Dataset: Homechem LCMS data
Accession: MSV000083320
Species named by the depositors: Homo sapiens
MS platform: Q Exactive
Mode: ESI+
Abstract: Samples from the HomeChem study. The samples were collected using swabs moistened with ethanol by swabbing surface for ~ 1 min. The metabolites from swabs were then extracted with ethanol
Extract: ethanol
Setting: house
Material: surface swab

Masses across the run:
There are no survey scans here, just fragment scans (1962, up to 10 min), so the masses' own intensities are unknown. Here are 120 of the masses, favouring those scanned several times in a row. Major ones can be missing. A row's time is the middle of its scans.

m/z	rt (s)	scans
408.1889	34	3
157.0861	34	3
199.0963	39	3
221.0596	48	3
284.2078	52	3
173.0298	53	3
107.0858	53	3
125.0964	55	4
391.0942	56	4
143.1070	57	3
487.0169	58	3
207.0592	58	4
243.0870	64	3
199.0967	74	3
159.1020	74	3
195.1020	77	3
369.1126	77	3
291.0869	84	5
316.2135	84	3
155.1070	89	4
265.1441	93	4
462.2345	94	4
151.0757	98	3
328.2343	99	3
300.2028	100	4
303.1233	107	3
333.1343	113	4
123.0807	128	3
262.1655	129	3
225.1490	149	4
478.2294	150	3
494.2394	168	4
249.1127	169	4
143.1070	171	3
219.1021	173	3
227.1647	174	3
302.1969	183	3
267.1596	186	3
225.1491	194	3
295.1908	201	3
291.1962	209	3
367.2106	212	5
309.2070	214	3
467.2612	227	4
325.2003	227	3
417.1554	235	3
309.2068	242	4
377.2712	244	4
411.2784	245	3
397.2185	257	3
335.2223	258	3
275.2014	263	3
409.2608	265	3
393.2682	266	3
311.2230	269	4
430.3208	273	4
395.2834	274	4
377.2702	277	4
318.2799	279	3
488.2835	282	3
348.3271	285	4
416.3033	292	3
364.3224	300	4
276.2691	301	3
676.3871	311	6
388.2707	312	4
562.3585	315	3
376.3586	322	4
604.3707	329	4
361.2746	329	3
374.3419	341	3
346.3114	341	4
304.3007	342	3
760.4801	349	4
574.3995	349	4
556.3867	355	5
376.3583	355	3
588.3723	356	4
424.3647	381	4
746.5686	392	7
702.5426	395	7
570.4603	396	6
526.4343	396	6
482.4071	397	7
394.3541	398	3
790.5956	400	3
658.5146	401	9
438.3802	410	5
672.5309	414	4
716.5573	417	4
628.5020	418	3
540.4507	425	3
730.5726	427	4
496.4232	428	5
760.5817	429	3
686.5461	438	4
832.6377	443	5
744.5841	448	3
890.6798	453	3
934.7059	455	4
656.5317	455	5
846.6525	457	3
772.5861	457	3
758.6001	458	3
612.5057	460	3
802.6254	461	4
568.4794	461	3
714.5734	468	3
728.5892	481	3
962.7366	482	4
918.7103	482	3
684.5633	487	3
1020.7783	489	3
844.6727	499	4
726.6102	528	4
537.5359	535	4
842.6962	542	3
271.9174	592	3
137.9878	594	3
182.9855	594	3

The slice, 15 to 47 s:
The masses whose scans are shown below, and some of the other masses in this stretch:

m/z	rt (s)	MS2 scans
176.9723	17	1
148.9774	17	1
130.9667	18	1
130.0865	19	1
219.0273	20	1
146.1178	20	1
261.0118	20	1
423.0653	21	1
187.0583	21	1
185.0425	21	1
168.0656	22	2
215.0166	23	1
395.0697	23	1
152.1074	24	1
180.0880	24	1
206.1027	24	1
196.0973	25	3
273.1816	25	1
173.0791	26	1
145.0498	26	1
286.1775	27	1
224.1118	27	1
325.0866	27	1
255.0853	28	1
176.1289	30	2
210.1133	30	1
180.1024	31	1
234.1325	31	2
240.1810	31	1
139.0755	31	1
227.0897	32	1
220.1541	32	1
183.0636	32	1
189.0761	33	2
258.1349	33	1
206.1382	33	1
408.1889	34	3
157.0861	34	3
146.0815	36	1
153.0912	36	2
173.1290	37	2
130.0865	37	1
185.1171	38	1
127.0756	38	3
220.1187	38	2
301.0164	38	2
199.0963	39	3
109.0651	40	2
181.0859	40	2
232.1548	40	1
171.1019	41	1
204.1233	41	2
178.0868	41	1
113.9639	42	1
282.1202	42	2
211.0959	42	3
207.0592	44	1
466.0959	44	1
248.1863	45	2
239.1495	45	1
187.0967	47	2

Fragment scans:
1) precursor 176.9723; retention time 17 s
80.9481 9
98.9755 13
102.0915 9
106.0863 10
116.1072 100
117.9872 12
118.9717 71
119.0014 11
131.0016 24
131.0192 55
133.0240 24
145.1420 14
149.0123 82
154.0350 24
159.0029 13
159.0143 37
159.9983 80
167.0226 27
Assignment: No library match. No formula scored well.

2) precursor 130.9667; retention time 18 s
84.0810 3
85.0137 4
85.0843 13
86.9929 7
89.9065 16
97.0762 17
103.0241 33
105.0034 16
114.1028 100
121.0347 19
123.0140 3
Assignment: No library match. No formula scored well.

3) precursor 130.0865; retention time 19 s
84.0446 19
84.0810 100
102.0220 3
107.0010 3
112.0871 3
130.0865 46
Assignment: Tentatively Pipecolic acid, O=C(O)C1CCCCN1 (C6H11NO2, [M+H]+). Class: Carboxylic acids and derivatives.
Possible structures for C6H11NO2 [M+H]+ (probability):
Pipecolic acid, O=C(O)C1CCCCN1 (0.61)
other (0.39)
Assigned peaks:
84.0446 C4H6NO+
84.0810 C5H10N+
130.0865 C6H12NO2+ (precursor)

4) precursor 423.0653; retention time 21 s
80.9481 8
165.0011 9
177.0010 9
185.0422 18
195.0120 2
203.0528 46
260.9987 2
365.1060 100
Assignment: Likely metal adduct ion.

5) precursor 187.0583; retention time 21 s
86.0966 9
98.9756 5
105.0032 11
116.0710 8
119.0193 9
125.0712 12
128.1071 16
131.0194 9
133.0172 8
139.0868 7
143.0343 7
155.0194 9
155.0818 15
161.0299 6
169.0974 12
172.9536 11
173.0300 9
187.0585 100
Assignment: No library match. No formula scored well. Small ions: 143.0343 C6H7O4+.

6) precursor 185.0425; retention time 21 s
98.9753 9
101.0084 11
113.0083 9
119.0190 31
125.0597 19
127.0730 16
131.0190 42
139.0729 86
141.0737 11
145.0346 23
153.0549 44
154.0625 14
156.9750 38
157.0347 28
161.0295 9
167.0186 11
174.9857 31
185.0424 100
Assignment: Composition C6H10NaO5+; not identified further. This ion alone may not settle the call. Much of the strong signal is not assigned to this ion.

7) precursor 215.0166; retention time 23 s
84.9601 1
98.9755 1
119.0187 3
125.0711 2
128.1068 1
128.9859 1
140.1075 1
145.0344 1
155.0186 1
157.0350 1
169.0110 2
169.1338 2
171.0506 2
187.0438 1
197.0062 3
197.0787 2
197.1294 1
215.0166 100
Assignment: Ion formula probably C6H8NaO7+.

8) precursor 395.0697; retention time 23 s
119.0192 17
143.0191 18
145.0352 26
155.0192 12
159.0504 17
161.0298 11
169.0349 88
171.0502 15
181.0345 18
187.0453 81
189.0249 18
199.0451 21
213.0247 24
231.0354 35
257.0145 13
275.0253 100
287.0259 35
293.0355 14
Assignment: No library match. Tentative formulas, best first: C14H16N2NaO10+ 0.17.

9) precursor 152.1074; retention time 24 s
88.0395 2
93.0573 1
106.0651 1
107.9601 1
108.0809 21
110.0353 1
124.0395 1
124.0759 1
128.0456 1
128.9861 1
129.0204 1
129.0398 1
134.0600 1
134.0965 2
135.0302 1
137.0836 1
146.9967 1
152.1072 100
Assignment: Ion C9H14NO+, likely [M+H]+ of C9H13NO; structure open.
Assigned peaks:
108.0809 C7H10N+
124.0759 C7H10NO+
134.0965 C9H12N+
152.1072 C9H14NO+ (precursor)

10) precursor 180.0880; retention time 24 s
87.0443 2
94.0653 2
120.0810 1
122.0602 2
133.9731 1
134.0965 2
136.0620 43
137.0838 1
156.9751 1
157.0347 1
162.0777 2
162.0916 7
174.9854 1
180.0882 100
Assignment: Ion formula probably C7H10N5O+.
Possible structures for C7H9N5O [M+H]+ (probability):
2-(6-aminopurin-9-yl)ethanol, Nc1ncnc2c1ncn2CCO (0.29)
2-(6-imino-7H-purin-1-yl)ethanol, N=c1c2[nH]cnc2ncn1CCO (0.11)
other (0.60)
Assigned peaks:
136.0620 C5H6N5+
180.0882 C7H10N5O+ (precursor)

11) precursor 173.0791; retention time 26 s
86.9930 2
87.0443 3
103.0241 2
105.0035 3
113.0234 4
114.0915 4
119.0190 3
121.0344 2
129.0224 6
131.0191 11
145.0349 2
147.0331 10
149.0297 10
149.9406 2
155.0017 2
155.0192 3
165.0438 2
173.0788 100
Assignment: Ion formula probably C6H14NaO4+. This ion alone may not settle the call.

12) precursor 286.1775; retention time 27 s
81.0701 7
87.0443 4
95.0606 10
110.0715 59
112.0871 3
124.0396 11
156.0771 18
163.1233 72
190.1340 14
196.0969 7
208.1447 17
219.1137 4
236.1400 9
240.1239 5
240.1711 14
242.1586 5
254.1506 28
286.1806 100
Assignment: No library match. Tentative formulas, best first: C13H24N3O4+ 0.51. Top candidate: [M+H]+ of C13H23N3O4. Assuming C13H24N3O4+: fragments: 254.1506 C12H20N3O3+, 240.1711 C12H22N3O2+, 240.1239 C12H18NO4+, 236.1400 C12H18N3O2+, 219.1137 C12H15N2O2+, 208.1447 C11H18N3O+, 196.0969 C10H14NO3+, 190.1340 C11H16N3+, 163.1233 C10H15N2+, 156.0771 C6H10N3O2+, 124.0396 C6H6NO2+, 112.0871 C5H10N3+, 110.0715 C5H8N3+, 95.0606 C5H7N2+, 87.0443 C4H7O2+, 81.0701 C6H9+. Neutral losses: CH4O to 254.1506, CH2O2 to 240.1711.

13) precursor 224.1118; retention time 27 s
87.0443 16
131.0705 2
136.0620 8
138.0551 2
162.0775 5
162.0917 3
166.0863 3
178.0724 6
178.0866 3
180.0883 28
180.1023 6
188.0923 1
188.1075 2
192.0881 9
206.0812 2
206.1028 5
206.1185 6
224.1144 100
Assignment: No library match. No formula scored well. Small ions: 131.0705 C6H11O3+, 87.0443 C4H7O2+.

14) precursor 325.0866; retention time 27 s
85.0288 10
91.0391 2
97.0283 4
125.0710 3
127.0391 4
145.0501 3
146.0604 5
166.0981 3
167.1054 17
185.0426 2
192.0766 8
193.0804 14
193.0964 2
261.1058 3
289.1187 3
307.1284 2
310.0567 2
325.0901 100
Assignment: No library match. No formula scored well. Small ions: 127.0391 C6H7O3+, 125.0710 C6H9N2O+, 91.0391 C3H7O3+, 85.0288 C4H5O2+.

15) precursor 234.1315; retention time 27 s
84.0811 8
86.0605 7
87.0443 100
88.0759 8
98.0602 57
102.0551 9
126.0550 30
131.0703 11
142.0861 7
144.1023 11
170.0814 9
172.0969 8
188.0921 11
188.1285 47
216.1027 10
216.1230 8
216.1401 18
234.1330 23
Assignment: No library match. No formula scored well. Small ions: 84.0811 C5H10N+.

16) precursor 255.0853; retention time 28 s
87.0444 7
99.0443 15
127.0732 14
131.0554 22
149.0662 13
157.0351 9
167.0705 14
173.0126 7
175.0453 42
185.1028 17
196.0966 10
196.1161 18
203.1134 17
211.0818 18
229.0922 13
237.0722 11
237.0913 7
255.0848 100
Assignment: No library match. No formula scored well. Small ions: 99.0443 C5H7O2+, 87.0444 C4H7O2+.

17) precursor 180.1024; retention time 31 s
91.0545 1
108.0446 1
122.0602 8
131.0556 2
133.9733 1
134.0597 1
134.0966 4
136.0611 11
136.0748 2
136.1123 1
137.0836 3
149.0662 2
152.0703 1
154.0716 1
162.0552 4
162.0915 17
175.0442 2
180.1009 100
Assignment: Ion C10H14NO2+, likely [M+H]+ of C10H13NO2; structure open.
Possible structures for C10H13NO2 [M+H]+ (probability):
Maltoxazine, O=C1CCC2=C1N1CCCC1OC2 (0.06)
CC(O)=C1CC(=O)C2=C1CCCN2 (0.04)
other (0.90)
Assigned peaks:
91.0545 C7H7+
108.0446 C6H6NO+
122.0602 C7H8NO+
134.0597 C8H8NO+
134.0966 C9H12N+
136.1123 C9H14N+
137.0836 C8H11NO+•
152.0703 C8H10NO2+
162.0915 C10H12NO+
180.1009 C10H14NO2+ (precursor)

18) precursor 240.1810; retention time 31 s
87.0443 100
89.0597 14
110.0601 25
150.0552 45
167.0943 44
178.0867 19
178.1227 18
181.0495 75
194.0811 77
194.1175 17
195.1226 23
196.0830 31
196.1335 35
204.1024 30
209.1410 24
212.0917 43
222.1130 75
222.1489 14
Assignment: Composition C10H26NO5+; not identified further. This scan alone may not settle the call.

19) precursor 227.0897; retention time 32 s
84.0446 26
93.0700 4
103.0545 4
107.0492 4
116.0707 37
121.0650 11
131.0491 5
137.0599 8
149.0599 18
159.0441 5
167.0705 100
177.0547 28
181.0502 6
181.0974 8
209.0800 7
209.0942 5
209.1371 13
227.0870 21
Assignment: Ion formula probably C9H16NaO5+.
Assigned peaks:
93.0700 C7H9+
103.0545 C8H7+
121.0650 C8H9O+
131.0491 C9H7O+
137.0599 C8H9O2+
149.0599 C9H9O2+
167.0705 C9H11O3+
227.0870 C9H16NaO5+ (precursor)

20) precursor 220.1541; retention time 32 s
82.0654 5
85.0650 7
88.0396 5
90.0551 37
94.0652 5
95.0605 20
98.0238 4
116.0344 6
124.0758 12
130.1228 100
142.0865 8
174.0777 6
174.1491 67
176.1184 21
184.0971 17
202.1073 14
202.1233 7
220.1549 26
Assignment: Ion C10H22NO4+, likely [M+H]+ of C10H21NO4; structure open. Class: Carboxylic acids and derivatives.
Possible structures for C10H21NO4 [M+H]+ (probability):
CC(C)CC(C(=O)O)N(CCO)CCO (in silico) (0.13)
CCC(C)C(C(=O)O)N(CCO)CCO (in silico) (0.04)
other (0.83)
Assigned peaks:
82.0654 C5H8N+
85.0650 C5H9O+
88.0396 C3H6NO2+
90.0551 C3H8NO2+
94.0652 C6H8N+
116.0344 C4H6NO3+
124.0758 C7H10NO+
130.1228 C7H16NO+
142.0865 C7H12NO2+
174.1491 C9H20NO2+
220.1549 C10H22NO4+ (precursor)

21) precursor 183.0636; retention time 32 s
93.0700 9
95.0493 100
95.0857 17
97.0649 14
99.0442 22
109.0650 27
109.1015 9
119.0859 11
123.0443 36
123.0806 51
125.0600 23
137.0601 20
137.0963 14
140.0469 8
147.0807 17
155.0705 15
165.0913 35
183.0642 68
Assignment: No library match. No formula scored well. Small ions: 155.0705 C8H11O3+, 125.0600 C7H9O2+, 123.0806 C8H11O+, 123.0443 C7H7O2+, 109.0650 C7H9O+, 99.0442 C5H7O2+, 97.0649 C6H9O+, 95.0857 C7H11+, 95.0493 C6H7O+, 93.0700 C7H9+.

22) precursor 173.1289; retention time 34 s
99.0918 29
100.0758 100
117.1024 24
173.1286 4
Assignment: Tentatively N-[2-(propanoylamino)ethyl]propanamide, CCC(=O)NCCNC(=O)CC (C8H16N2O2, [M+H]+).
Possible structures for C8H16N2O2 [M+H]+ (probability):
N-[2-(propanoylamino)ethyl]propanamide, CCC(=O)NCCNC(=O)CC (0.53)
other (0.47)
Assigned peaks:
99.0918 C5H11N2+
100.0758 C5H10NO+
117.1024 C5H13N2O+
173.1286 C8H17N2O2+ (precursor)

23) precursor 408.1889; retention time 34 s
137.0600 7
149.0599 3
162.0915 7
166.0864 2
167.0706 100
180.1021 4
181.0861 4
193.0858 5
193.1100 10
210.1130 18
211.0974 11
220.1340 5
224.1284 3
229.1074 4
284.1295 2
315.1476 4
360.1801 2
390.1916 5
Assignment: Ion formula probably C17H30NO10+.
Possible structures for C17H26O10 [M+NH4]+ (probability):
COc1cc(CC(O)CO)cc(OC)c1OC1OC(CO)C(O)C(O)C1O (0.21)
other (0.79)
Assigned peaks:
137.0600 C8H9O2+
162.0915 C10H12NO+
167.0706 C9H11O3+
180.1021 C10H14NO2+
181.0861 C10H13O3+
193.0858 C11H13O3+
210.1130 C11H16NO3+
211.0974 C11H15O4+
220.1340 C13H18NO2+
229.1074 C11H17O5+

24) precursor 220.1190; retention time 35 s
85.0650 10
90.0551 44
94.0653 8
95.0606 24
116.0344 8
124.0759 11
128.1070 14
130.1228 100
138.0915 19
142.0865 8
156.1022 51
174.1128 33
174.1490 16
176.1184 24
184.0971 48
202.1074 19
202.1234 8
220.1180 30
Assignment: [M+H]+ of C9H17NO5; probably pantothenic acid, CC(C)(CO)C(O)C(=O)NCCC(=O)O or a near isomer.
Possible structures for C9H17NO5 [M+H]+ (probability):
pantothenic acid, CC(C)(CO)C(O)C(=O)NCCC(=O)O (0.47)
other (0.53)
Assigned peaks:
85.0650 C5H9O+
90.0551 C3H8NO2+
94.0653 C6H8N+
116.0344 C4H6NO3+
124.0759 C7H10NO+
128.1070 C7H14NO+
130.1228 C7H16NO+
138.0915 C8H12NO+
142.0865 C7H12NO2+
156.1022 C8H14NO2+
174.1128 C8H16NO3+
184.0971 C9H14NO3+
202.1074 C9H16NO4+
220.1180 C9H18NO5+ (precursor)

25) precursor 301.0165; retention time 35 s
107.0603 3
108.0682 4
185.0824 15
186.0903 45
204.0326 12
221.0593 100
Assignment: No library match. Tentative formulas, best first: C10H10ClN4O3S+ 0.41. Neutral losses: SO3 to 221.0593.

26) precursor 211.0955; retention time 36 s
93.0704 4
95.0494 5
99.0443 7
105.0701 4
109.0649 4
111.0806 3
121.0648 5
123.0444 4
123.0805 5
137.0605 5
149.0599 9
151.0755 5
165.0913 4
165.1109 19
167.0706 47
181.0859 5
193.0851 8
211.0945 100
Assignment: Ion formula probably C9H16NaO4+. This scan alone may not settle the call.

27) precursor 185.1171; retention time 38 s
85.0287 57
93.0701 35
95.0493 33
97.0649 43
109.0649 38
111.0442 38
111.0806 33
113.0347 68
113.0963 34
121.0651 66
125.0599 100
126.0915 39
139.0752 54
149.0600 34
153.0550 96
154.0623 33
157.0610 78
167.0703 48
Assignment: Ion C10H17O3+, likely [M+H]+ of C10H16O3; structure open.
Assigned peaks:
85.0287 C4H5O2+
93.0701 C7H9+
95.0493 C6H7O+
97.0649 C6H9O+
109.0649 C7H9O+
111.0442 C6H7O2+
111.0806 C7H11O+
113.0963 C7H13O+
121.0651 C8H9O+
125.0599 C7H9O2+
139.0752 C8H11O2+

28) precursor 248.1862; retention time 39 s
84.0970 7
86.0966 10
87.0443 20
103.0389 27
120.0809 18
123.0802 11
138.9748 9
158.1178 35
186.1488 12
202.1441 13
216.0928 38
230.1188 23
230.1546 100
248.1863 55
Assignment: Composition C12H26NO4+; not identified further. This scan alone may not settle the call.

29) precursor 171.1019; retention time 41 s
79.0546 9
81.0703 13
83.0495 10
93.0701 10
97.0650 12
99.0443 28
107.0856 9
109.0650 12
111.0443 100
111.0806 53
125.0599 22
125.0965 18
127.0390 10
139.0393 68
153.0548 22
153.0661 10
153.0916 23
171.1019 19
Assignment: Ion C9H15O3+, likely [M+H]+ of C9H14O3; structure open.
Assigned peaks:
79.0546 C6H7+
81.0703 C6H9+
83.0495 C5H7O+
93.0701 C7H9+
97.0650 C6H9O+
99.0443 C5H7O2+
107.0856 C8H11+
109.0650 C7H9O+
111.0443 C6H7O2+
111.0806 C7H11O+
125.0599 C7H9O2+
125.0965 C8H13O+
127.0390 C6H7O3+
153.0916 C9H13O2+
171.1019 C9H15O3+ (precursor)

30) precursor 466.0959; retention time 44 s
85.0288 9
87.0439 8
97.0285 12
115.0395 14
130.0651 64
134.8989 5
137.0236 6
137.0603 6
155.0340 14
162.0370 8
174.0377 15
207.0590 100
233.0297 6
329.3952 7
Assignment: Ion C16H24N3O9S2+, likely [M+NH4]+ of C16H20N2O9S2; structure open. Class: Organooxygen compounds.
Assigned peaks:
85.0288 C4H5O2+
87.0439 C4H7O2+
97.0285 C5H5O2+
115.0395 C5H7O3+
130.0651 C9H8N+
137.0236 C7H5O3+
137.0603 C8H9O2+
155.0340 C7H7O4+
162.0370 C9H8NS+
174.0377 C10H8NS+
207.0590 C10H11N2OS+

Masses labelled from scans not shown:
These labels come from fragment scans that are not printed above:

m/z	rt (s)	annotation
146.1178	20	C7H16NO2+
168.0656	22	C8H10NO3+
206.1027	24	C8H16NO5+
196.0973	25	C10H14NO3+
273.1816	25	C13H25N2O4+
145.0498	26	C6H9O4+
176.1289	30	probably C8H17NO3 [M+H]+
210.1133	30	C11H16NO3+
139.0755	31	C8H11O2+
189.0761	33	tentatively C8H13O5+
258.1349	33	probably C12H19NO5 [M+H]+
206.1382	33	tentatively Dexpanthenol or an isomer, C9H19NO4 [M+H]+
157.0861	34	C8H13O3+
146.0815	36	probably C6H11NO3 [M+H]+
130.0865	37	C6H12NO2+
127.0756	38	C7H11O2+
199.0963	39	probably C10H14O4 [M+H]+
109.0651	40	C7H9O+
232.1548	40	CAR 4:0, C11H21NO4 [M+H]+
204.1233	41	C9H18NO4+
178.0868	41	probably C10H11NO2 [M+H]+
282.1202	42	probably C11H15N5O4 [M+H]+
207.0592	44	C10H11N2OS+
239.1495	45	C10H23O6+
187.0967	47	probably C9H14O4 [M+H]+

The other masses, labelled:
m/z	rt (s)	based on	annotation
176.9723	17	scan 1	not assigned
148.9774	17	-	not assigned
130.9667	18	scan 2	not assigned
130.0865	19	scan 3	tentatively Pipecolic acid, C6H11NO2 [M+H]+
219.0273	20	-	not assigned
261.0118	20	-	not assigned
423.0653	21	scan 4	probably a metal adduct ion
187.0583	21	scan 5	not assigned
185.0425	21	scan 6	probably C6H10NaO5+ (the spectrum may be mixed)
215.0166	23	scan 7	tentatively C6H8NaO7+
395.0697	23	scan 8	not assigned
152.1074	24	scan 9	probably C9H13NO [M+H]+
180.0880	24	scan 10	tentatively C7H10N5O+
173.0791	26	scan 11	tentatively C6H14NaO4+
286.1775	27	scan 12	not assigned
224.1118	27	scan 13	not assigned
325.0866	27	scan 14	not assigned
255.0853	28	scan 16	not assigned
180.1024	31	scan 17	probably C10H13NO2 [M+H]+
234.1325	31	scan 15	not assigned
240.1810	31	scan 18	probably C10H26NO5+
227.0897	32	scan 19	tentatively C9H16NaO5+
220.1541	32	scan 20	probably C10H21NO4 [M+H]+
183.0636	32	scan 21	not assigned
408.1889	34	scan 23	tentatively C17H30NO10+
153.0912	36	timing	probably [M+H-H2O]+ of the molecule that gives 171.1019 (C9H14O3)
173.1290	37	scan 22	tentatively N-[2-(propanoylamino)ethyl]propanamide, C8H16N2O2 [M+H]+, usually a lab contaminant
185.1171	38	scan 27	probably C10H16O3 [M+H]+
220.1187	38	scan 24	likely pantothenic acid or an isomer, C9H17NO5 [M+H]+
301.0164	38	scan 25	not assigned
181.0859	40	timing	probably [M+H-H2O]+ of the molecule that gives 199.0963 (C10H14O4)
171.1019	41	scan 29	probably C9H14O3 [M+H]+
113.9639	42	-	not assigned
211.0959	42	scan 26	tentatively C9H16NaO4+
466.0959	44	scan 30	probably C16H20N2O9S2 [M+NH4]+
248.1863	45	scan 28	probably C12H26NO4+

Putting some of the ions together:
- At 39 s, 2 masses probably come from one molecule, C10H14O4: 199.0963 [M+H]+ and 181.0859 [M+H-H2O]+.
- At 41 s, 2 masses probably come from one molecule, C9H14O3: 171.1019 [M+H]+ and 153.0912 [M+H-H2O]+.